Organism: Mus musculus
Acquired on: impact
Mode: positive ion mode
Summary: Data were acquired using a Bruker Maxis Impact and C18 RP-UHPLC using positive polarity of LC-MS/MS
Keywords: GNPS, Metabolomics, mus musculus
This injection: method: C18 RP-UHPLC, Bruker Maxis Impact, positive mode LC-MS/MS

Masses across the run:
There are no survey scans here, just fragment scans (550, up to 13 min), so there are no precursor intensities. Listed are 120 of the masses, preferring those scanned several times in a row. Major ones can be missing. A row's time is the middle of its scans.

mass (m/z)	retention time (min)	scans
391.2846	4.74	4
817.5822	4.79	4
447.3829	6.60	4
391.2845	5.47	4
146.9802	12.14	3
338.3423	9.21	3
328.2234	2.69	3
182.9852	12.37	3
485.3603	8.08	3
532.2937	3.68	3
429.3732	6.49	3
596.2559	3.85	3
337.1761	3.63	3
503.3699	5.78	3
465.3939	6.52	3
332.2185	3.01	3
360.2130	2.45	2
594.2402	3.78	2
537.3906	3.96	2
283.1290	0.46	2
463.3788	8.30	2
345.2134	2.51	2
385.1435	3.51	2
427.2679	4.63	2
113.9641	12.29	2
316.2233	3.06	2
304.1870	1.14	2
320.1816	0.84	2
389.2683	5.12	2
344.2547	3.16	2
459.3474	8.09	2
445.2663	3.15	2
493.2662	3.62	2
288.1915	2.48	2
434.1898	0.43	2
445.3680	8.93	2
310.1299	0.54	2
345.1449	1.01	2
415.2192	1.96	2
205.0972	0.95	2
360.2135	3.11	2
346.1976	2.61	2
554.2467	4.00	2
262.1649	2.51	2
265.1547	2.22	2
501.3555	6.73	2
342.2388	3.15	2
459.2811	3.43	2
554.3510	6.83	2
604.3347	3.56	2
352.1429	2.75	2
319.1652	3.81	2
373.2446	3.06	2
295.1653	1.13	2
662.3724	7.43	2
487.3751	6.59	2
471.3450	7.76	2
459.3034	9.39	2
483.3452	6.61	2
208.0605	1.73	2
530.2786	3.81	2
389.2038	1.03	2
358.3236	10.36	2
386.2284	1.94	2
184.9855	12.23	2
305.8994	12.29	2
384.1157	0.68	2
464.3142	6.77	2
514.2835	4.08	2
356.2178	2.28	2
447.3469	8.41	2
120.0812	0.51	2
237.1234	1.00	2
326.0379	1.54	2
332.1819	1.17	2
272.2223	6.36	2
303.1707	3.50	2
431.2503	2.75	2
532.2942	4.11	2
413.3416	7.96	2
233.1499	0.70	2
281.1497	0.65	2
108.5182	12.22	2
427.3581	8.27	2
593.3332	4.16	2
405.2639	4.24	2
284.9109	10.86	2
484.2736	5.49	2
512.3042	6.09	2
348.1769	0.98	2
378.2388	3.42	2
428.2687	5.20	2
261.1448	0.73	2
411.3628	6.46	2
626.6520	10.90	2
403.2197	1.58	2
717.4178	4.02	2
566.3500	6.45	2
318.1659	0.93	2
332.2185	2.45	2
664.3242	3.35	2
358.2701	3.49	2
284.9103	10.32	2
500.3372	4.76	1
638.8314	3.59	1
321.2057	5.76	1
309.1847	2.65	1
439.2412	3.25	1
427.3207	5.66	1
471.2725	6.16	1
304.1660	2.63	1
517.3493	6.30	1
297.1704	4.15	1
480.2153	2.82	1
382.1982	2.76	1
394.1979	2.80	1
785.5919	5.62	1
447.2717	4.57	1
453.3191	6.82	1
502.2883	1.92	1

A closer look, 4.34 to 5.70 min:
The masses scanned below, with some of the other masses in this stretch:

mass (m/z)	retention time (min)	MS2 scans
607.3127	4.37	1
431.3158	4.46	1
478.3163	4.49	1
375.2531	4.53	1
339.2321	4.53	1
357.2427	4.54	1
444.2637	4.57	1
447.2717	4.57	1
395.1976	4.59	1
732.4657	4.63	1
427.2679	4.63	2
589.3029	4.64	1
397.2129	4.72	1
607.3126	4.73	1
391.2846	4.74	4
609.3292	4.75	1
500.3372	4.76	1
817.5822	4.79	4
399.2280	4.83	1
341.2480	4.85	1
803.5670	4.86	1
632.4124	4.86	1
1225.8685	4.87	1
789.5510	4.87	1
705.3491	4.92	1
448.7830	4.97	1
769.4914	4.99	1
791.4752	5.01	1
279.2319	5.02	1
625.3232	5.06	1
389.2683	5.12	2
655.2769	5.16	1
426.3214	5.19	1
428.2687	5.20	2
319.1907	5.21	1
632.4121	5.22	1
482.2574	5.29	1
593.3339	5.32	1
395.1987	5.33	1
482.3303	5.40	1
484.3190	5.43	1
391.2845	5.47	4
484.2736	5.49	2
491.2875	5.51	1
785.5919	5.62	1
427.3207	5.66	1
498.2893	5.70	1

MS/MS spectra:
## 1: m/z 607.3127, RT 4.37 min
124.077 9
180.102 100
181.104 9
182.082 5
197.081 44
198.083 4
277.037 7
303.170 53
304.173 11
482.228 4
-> Tentative composition C33H43N4O7+. Estimated probability 0.82.
Peak formulas, by exact mass: 180.102: C10H14NO2+; 182.082: C9H12NO3+; 197.081: C10H13O4+; 303.170: C17H23N2O3+; 482.228: C26H32N3O6+

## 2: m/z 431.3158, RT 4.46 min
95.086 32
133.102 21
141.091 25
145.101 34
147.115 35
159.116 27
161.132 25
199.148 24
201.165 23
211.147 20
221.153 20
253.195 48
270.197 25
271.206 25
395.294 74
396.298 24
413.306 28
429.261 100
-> Ion formula C27H43O4+; adduct and structure open. Estimated probability 0.99. Likely class: Steroids and steroid derivatives.
Peak formulas, by exact mass: 95.086: C7H11+; 133.102: C10H13+; 141.091: C8H13O2+; 145.101: C11H13+; 159.116: C12H15+; 161.132: C12H17+; 199.148: C15H19+; 211.147: C16H19+; 221.153: C14H21O2+; 253.195: C19H25+; 270.197: C19H26O+•; 271.206: C19H27O+; 395.294: C27H39O2+ (2 H2O lost); 413.306: C27H41O3+ (H2O lost)

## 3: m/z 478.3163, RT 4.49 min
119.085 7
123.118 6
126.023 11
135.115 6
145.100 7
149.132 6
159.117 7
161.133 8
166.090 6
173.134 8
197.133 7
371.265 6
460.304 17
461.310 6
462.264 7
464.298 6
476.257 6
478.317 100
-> Tentative composition C27H44NO6+.

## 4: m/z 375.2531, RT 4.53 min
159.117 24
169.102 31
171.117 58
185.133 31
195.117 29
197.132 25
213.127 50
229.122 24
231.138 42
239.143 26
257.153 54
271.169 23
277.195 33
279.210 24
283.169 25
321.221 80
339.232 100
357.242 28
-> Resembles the [M+H-H2O]+ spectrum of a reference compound (CC(C=CC(=O)O)C1CCC2C3C(O)C(O)C4CC(O)CCC4(C)C3CCC12C, m/z 389.2686); the precursor differs by -CH2. 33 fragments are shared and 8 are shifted. That gives C23H35O4+.
Peak formulas, by exact mass: 159.117: C12H15+; 169.102: C13H13+; 171.117: C13H15+; 185.133: C14H17+; 195.117: C15H15+; 213.127: C15H17O+; 229.122: C15H17O2+; 231.138: C15H19O2+; 257.153: C17H21O2+; 271.169: C18H23O2+; 277.195: C21H25+; 279.210: C21H27+; 321.221: C23H29O+ (3 H2O lost); 339.232: C23H31O2+ (2 H2O lost); 357.242: C23H33O3+ (H2O lost)

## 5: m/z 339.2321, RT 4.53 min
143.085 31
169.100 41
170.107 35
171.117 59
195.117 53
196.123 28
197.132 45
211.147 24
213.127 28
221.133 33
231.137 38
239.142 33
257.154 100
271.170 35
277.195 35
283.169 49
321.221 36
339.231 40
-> Ion formula C23H31O2+; adduct and structure open. Estimated probability 0.93.
Peak formulas, by exact mass: 143.085: C11H11+; 171.117: C13H15+; 195.117: C15H15+; 197.132: C15H17+; 213.127: C15H17O+; 221.133: C17H17+; 231.137: C15H19O2+; 239.142: C17H19O+; 257.154: C17H21O2+ (C6H10 lost); 271.170: C18H23O2+ (C5H8 lost); 277.195: C21H25+ (C2H6O2 lost); 283.169: C19H23O2+ (C4H8 lost); 321.221: C23H29O+ (H2O lost); 339.231: C23H31O2+ precursor

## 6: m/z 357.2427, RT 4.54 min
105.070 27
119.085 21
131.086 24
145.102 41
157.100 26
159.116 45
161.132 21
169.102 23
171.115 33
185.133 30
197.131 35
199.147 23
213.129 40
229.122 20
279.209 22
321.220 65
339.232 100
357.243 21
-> Ion formula C23H33O3+; adduct and structure open. Estimated probability 1.00. Likely class: Steroids and steroid derivatives.
Peak formulas, by exact mass: 105.070: C8H9+; 119.085: C9H11+; 131.086: C10H11+; 145.102: C11H13+; 161.132: C12H17+; 169.102: C13H13+; 185.133: C14H17+; 229.122: C15H17O2+; 339.232: C23H31O2+ (H2O lost); 357.243: C23H33O3+ precursor

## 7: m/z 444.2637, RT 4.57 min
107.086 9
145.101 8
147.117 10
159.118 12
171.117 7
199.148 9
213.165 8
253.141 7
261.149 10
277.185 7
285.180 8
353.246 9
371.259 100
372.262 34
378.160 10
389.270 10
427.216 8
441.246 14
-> Small ions: 171.117 C13H15+, 159.118 C12H15+, 147.117 C11H15+, 145.101 C11H13+.

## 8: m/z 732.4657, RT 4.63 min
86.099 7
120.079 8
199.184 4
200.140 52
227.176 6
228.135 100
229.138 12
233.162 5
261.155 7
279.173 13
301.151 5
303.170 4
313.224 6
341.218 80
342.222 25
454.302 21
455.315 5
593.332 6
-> C37H62N7O8+; most likely C37H61N7O8 as [M+H]+. No structure assigned. Estimated probability 0.98.
Peak formulas, by exact mass: 200.140: C9H18N3O2+; 227.176: C12H23N2O2+; 228.135: C10H18N3O3+; 279.173: C18H21N3+•; 301.151: C12H21N4O5+; 303.170: C17H23N2O3+; 313.224: C15H29N4O3+; 454.302: C22H40N5O5+

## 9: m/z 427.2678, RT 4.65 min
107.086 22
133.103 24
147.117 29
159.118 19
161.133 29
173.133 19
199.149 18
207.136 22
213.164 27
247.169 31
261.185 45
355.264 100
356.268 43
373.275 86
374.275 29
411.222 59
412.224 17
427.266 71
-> Small ions: 173.133 C13H17+, 161.133 C12H17+, 147.117 C11H15+, 107.086 C8H11+.

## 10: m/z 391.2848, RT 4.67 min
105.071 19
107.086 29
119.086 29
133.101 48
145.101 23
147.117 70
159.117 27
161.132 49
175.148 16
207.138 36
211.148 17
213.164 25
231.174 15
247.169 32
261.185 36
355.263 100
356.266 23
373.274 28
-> Level 2: cholic acid | C24H40O5 | [M+H-H2O]+ | CC(CCC(=O)O)C1CCC2C3C(O)CC4CC(O)CCC4(C)C3CC(O)C12C.
Peak formulas, by exact mass: 107.086: C8H11+; 119.086: C9H11+; 133.101: C10H13+; 145.101: C11H13+; 147.117: C11H15+; 159.117: C12H15+; 161.132: C12H17+; 175.148: C13H19+; 207.138: C13H19O2+; 211.148: C16H19+; 213.164: C16H21+; 231.174: C16H23O+; 247.169: C16H23O2+; 261.185: C17H25O2+; 355.263: C24H35O2+ (2 H2O lost); 373.274: C24H37O3+ (H2O lost)

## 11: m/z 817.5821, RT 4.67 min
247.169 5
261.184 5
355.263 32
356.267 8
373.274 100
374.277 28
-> Elutes with scan 10, and together they fit one molecule, C24H40O5, as [M+H-H2O]+ there and [2M+H]+ here. The ion is then C48H81O10+.
Peak formulas, by exact mass: 247.169: C16H23O2+; 261.184: C17H25O2+; 355.263: C24H35O2+; 373.274: C24H37O3+

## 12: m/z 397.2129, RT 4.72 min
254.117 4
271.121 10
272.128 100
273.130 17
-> Ion formula C23H29N2O4+; adduct and structure open. Estimated probability 0.97.
Peak formulas, by exact mass: 254.117: C16H16NO2+; 271.121: C16H17NO3+•; 272.128: C16H18NO3+

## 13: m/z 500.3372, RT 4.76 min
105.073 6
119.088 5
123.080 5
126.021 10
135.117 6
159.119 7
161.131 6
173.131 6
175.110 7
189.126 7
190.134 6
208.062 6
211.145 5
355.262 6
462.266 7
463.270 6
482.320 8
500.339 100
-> Tentative composition C30H46NO5+.

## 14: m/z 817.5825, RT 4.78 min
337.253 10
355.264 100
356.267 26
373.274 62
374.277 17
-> Comes out with scan 10, and the two masses fit one molecule, C24H40O5, as [M+H-H2O]+ there and [2M+H]+ here. That would make the ion C48H81O10+.
Peak formulas, by exact mass: 337.253: C24H33O+; 355.264: C24H35O2+; 373.274: C24H37O3+

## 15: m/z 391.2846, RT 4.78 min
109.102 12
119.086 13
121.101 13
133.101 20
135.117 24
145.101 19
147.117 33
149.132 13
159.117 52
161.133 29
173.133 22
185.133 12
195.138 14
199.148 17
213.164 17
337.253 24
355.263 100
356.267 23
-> C24H39O4+; most likely C24H38O4 as [M+H]+. No structure assigned. Estimated probability 0.81.
Peak formulas, by exact mass: 109.102: C8H13+; 119.086: C9H11+; 121.101: C9H13+; 133.101: C10H13+; 135.117: C10H15+; 145.101: C11H13+; 147.117: C11H15+; 149.132: C11H17+; 159.117: C12H15+; 161.133: C12H17+; 173.133: C13H17+; 185.133: C14H17+; 195.138: C12H19O2+; 199.148: C15H19+; 213.164: C16H21+; 337.253: C24H33O+ (3 H2O lost); 355.263: C24H35O2+ (2 H2O lost)
Candidates, with the chance of each: CC(CCC(=O)O)C1CCC2C3CC(=O)C4CC(O)CCC4(C)C3CCC12C as [M+H]+: 0.16; 3beta,7beta-Dihydroxychol-5-en-24-oic Acid, CC(CCC(=O)O)C1CCC2C3C(O)C=C4CC(O)CCC4(C)C3CCC12C as [M+H]+: 0.06; Muricholic acid, CC(CCC(=O)O)C1CCC2C3C(O)C(O)C4CC(O)CCC4(C)C3CCC12C as [M+H-H2O]+: 0.04; 12alpha-hydroxy-3-oxo-5beta-cholan-24-oate, CC(CCC(=O)O)C1CCC2C3CCC4CC(=O)CCC4(C)C3CC(O)C12C as [M+H]+: 0.04; something else: 0.70

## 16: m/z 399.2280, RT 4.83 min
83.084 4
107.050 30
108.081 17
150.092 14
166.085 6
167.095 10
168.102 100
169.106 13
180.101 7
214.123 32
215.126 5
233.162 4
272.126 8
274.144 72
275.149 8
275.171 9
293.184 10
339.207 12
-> C23H31N2O4+; most likely C23H30N2O4 as [M+H]+. No structure assigned. Estimated probability 0.95.
Peak formulas, by exact mass: 107.050: C7H7O+; 108.081: C7H10N+; 150.092: C9H12NO+; 168.102: C9H14NO2+; 214.123: C14H16NO+; 274.144: C16H20NO3+; 339.207: C21H27N2O2+ (C2H4O2 lost)

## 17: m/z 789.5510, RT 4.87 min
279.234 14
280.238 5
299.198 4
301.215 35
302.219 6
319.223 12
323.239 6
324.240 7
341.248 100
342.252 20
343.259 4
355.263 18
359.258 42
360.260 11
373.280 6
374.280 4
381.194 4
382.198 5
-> Ion formula C46H77O10+; adduct and structure open. Estimated probability 1.00.
Peak formulas, by exact mass: 301.215: C20H29O2+; 341.248: C23H33O2+; 355.263: C24H35O2+; 359.258: C23H35O3+

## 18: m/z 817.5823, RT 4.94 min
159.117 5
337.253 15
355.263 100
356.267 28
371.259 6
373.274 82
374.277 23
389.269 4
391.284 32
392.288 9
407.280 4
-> This mass peaks at the same time as that of scan 10, and the two masses fit one molecule, C24H40O5, as [M+H-H2O]+ there and [2M+H]+ here. The ion is then C48H81O10+.
Peak formulas, by exact mass: 159.117: C12H15+; 337.253: C24H33O+; 355.263: C24H35O2+; 371.259: C24H35O3+; 373.274: C24H37O3+; 389.269: C24H37O4+; 391.284: C24H39O4+; 407.280: C24H39O5+

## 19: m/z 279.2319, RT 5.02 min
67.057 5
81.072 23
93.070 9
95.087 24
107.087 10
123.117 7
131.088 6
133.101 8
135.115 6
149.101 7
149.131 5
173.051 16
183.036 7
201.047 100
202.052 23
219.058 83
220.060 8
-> Tentative composition C18H31O2+. This spectrum alone may not be enough to confirm it. Some main peaks are unassigned, so the spectrum may be mixed.

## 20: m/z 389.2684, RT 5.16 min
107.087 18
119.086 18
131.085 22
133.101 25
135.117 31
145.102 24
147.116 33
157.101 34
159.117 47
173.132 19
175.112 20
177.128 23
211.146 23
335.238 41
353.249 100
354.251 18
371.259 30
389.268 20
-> Ion formula C24H37O4+; adduct and structure open. Estimated probability 1.00. Likely class: Steroids and steroid derivatives.
Peak formulas, by exact mass: 119.086: C9H11+; 131.085: C10H11+; 133.101: C10H13+; 135.117: C10H15+; 145.102: C11H13+; 147.116: C11H15+; 157.101: C12H13+; 159.117: C12H15+; 173.132: C13H17+; 175.112: C12H15O+; 177.128: C12H17O+; 335.238: C24H31O+ (3 H2O lost); 353.249: C24H33O2+ (2 H2O lost); 371.259: C24H35O3+ (H2O lost); 389.268: C24H37O4+ precursor

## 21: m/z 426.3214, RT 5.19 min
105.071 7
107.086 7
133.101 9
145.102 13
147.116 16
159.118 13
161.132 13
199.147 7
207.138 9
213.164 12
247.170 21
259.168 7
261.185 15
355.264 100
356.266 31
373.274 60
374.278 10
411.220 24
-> [M+NH4]+ of C24H40O5: cholic acid, CC(CCC(=O)O)C1CCC2C3C(O)CC4CC(O)CCC4(C)C3CC(O)C12C, or an isomer much like it. Estimated probability 0.96.
Peak formulas, by exact mass: 105.071: C8H9+; 107.086: C8H11+; 133.101: C10H13+; 145.102: C11H13+; 147.116: C11H15+; 159.118: C12H15+; 161.132: C12H17+; 199.147: C15H19+; 207.138: C13H19O2+; 213.164: C16H21+; 355.264: C24H35O2+; 373.274: C24H37O3+ (2 H2O + NH3 lost)
Candidates for C24H40O5 [M+NH4]+, with the chance of each: cholic acid, CC(CCC(=O)O)C1CCC2C3C(O)CC4CC(O)CCC4(C)C3CC(O)C12C: 0.44; Muricholic acid, CC(CCC(=O)O)C1CCC2C3C(O)C(O)C4CC(O)CCC4(C)C3CCC12C: 0.10; CC(CCC(=O)O)C1C(O)CC2C3C(O)CC4CCCCC4(C)C3CC(O)C21C: 0.07; CC(CCC(=O)O)C1CC(O)C2C3CCC4CC(O)CCC4(C)C3C(O)CC12C: 0.05; 1,3,12-Trihydroxycholan-24-oic acid, CC(CCC(=O)O)C1CCC2C3CCC4CC(O)CC(O)C4(C)C3CC(O)C12C: 0.04; something else: 0.30

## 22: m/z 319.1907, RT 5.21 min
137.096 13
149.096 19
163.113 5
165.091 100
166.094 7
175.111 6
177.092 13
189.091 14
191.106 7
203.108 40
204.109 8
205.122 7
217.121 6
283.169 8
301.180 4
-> C19H27O4+; most likely C19H26O4 as [M+H]+. No structure assigned. Estimated probability 0.96.
Peak formulas, by exact mass: 137.096: C9H13O+; 149.096: C10H13O+; 163.113: C11H15O+; 165.091: C10H13O2+; 175.111: C12H15O+; 177.092: C11H13O2+; 189.091: C12H13O2+; 191.106: C12H15O2+; 203.108: C13H15O2+; 205.122: C13H17O2+; 283.169: C19H23O2+ (2 H2O lost); 301.180: C19H25O3+ (H2O lost)

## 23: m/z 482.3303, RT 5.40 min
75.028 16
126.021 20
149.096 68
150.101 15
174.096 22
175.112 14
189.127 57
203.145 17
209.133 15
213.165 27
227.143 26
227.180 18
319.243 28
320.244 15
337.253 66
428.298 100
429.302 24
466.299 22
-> C27H48NO4S+; most likely C27H47NO4S as [M+H]+. No structure assigned. Estimated probability 0.95. Likely class: Steroids and steroid derivatives.
Peak formulas, by exact mass: 126.021: C2H8NO3S+; 149.096: C10H13O+; 175.112: C12H15O+; 189.127: C13H17O+; 209.133: C16H17+; 213.165: C16H21+; 227.143: C16H19O+; 227.180: C17H23+; 319.243: C24H31+; 337.253: C24H33O+; 428.298: C27H42NOS+ (3 H2O lost); 466.299: C26H44NO4S+ (CH4 lost)
Candidates for C27H47NO4S [M+H]+, with the chance of each: CSCCNC(=O)CCC(C)C1CCC2C3C(O)CC4CC(O)CCC4(C)C3CC(O)C12C: 0.52; CSCCNC(=O)CCC(C)C1CCC2C3C(O)C(O)C4CC(O)CCC4(C)C3CCC12C: 0.09; something else: 0.39

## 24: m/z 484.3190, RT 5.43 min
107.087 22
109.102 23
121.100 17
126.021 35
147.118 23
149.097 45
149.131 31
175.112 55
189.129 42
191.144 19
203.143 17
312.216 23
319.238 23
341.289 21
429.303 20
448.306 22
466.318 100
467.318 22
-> Small ions: 109.102 C8H13+.

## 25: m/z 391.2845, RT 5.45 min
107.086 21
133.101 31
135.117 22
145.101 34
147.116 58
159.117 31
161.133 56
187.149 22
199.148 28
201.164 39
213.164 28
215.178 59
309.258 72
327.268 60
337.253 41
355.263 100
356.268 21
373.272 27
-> [M+H]+, C24H38O4, C1CC(C(C)CCC(=O)O)C2(C)C(=O)CC3C(CCC4CC(O)CCC43C)C12, 12-Ketolithocholic acid [level 2].
Peak formulas, by exact mass: 107.086: C8H11+; 133.101: C10H13+; 135.117: C10H15+; 145.101: C11H13+; 147.116: C11H15+; 159.117: C12H15+; 161.133: C12H17+; 187.149: C14H19+; 199.148: C15H19+; 201.164: C15H21+; 213.164: C16H21+; 309.258: C23H33+; 327.268: C23H35O+ (CH2O2 + H2O lost); 337.253: C24H33O+ (3 H2O lost); 355.263: C24H35O2+ (2 H2O lost)

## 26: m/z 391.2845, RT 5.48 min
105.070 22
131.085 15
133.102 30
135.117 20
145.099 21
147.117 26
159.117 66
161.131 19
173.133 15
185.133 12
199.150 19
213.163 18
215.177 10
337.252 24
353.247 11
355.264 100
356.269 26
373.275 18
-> C24H39O4+; most likely C24H40O5 as [M+H-H2O]+. No structure assigned. Estimated probability 0.94. Likely class: Steroids and steroid derivatives.
Peak formulas, by exact mass: 105.070: C8H9+; 131.085: C10H11+; 133.102: C10H13+; 135.117: C10H15+; 147.117: C11H15+; 159.117: C12H15+; 173.133: C13H17+; 185.133: C14H17+; 337.252: C24H33O+ (3 H2O lost); 355.264: C24H35O2+ (2 H2O lost); 373.275: C24H37O3+ (H2O lost)
Candidates, with the chance of each: 3alpha,12alpha-Dihydroxy-5beta-chol-8-en-24-oic Acid, CC(CCC(=O)O)C1CCC2C3=C(CC(O)C21C)C1(C)CCC(O)CC1CC3 as [M+H]+: 0.16; cholic acid, CC(CCC(=O)O)C1CCC2C3C(O)CC4CC(O)CCC4(C)C3CC(O)C12C as [M+H-H2O]+: 0.10; avicholic acid, CC(CCC(=O)O)C1C(O)CC2C3C(O)CC4CC(O)CCC4(C)C3CCC21C as [M+H-H2O]+: 0.03; something else: 0.71

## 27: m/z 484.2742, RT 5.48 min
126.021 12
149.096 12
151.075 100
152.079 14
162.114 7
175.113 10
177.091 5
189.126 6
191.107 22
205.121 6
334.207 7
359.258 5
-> C25H42NO6S+; most likely C25H41NO6S as [M+H]+. No structure assigned. Estimated probability 0.95.
Peak formulas, by exact mass: 126.021: C2H8NO3S+; 149.096: C10H13O+; 151.075: C9H11O2+; 175.113: C12H15O+; 177.091: C11H13O2+; 191.107: C12H15O2+; 359.258: C23H35O3+
Candidates for C25H41NO6S [M+H]+, with the chance of each: Cc1c(O)cc2c(c1C)OC(C)(CCCC(C)CCCC(C)C(=O)NCCS(=O)(=O)O)CC2 (in silico): 0.20; something else: 0.80

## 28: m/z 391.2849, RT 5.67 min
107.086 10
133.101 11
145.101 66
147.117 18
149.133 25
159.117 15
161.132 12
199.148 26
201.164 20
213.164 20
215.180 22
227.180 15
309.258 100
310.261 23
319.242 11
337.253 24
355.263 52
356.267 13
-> C24H38O4, seen as [M+H]+. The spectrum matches 12-Ketolithocholic acid, CC(CCC(=O)O)C1CCC2C3CCC4CC(O)CCC4(C)C3CC(=O)C12C (MSI level 2). Isomers are not excluded.
Peak formulas, by exact mass: 107.086: C8H11+; 133.101: C10H13+; 145.101: C11H13+; 147.117: C11H15+; 149.133: C11H17+; 159.117: C12H15+; 161.132: C12H17+; 199.148: C15H19+; 201.164: C15H21+; 213.164: C16H21+; 215.180: C16H23+; 227.180: C17H23+; 309.258: C23H33+; 319.242: C24H31+; 337.253: C24H33O+ (3 H2O lost); 355.263: C24H35O2+ (2 H2O lost)

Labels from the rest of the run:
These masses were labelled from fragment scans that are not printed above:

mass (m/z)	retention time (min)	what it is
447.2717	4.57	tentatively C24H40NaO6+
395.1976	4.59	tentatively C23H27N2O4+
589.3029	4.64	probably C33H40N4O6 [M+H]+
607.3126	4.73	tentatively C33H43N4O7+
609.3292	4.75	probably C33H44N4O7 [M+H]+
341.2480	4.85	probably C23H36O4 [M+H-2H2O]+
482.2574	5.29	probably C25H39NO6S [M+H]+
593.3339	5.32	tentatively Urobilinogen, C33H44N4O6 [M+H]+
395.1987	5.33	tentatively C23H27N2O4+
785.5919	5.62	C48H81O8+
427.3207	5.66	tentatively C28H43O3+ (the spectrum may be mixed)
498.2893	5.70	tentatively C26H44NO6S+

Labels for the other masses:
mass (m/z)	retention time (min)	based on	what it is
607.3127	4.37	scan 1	tentatively C33H43N4O7+
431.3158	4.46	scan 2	C27H43O4+
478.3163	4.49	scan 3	tentatively C27H44NO6+
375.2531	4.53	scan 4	C23H35O4+
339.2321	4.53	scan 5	C23H31O2+
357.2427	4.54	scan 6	C23H33O3+
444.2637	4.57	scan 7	not assigned
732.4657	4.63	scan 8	probably C37H61N7O8 [M+H]+
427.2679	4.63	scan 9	not assigned
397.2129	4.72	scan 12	C23H29N2O4+
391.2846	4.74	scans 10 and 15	putatively cholic acid, C24H40O5 [M+H-H2O]+
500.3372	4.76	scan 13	tentatively C30H46NO5+
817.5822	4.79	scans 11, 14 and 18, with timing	probably [2M+H]+ of the molecule that gives 391.2846 (putatively cholic acid)
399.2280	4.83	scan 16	probably C23H30N2O4 [M+H]+
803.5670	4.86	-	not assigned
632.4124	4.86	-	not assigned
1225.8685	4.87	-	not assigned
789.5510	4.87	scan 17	C46H77O10+
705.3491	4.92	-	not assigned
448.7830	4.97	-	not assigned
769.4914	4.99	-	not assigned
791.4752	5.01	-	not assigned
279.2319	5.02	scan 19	tentatively C18H31O2+ (the spectrum may be mixed)
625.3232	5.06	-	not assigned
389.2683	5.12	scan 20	C24H37O4+
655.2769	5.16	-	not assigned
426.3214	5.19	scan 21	cholic acid or an isomer, C24H40O5 [M+NH4]+
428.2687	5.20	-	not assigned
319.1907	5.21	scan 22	probably C19H26O4 [M+H]+
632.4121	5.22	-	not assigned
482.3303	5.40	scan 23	probably C27H47NO4S [M+H]+
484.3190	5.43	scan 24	not assigned
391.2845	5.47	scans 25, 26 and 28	putatively 12-Ketolithocholic acid, C24H38O4 [M+H]+
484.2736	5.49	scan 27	probably C25H41NO6S [M+H]+
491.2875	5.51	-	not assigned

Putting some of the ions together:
- At 4.74 min, 2 masses probably come from one molecule, putatively cholic acid (C24H40O5): 391.2846 [M+H-H2O]+ and 817.5822 [2M+H]+.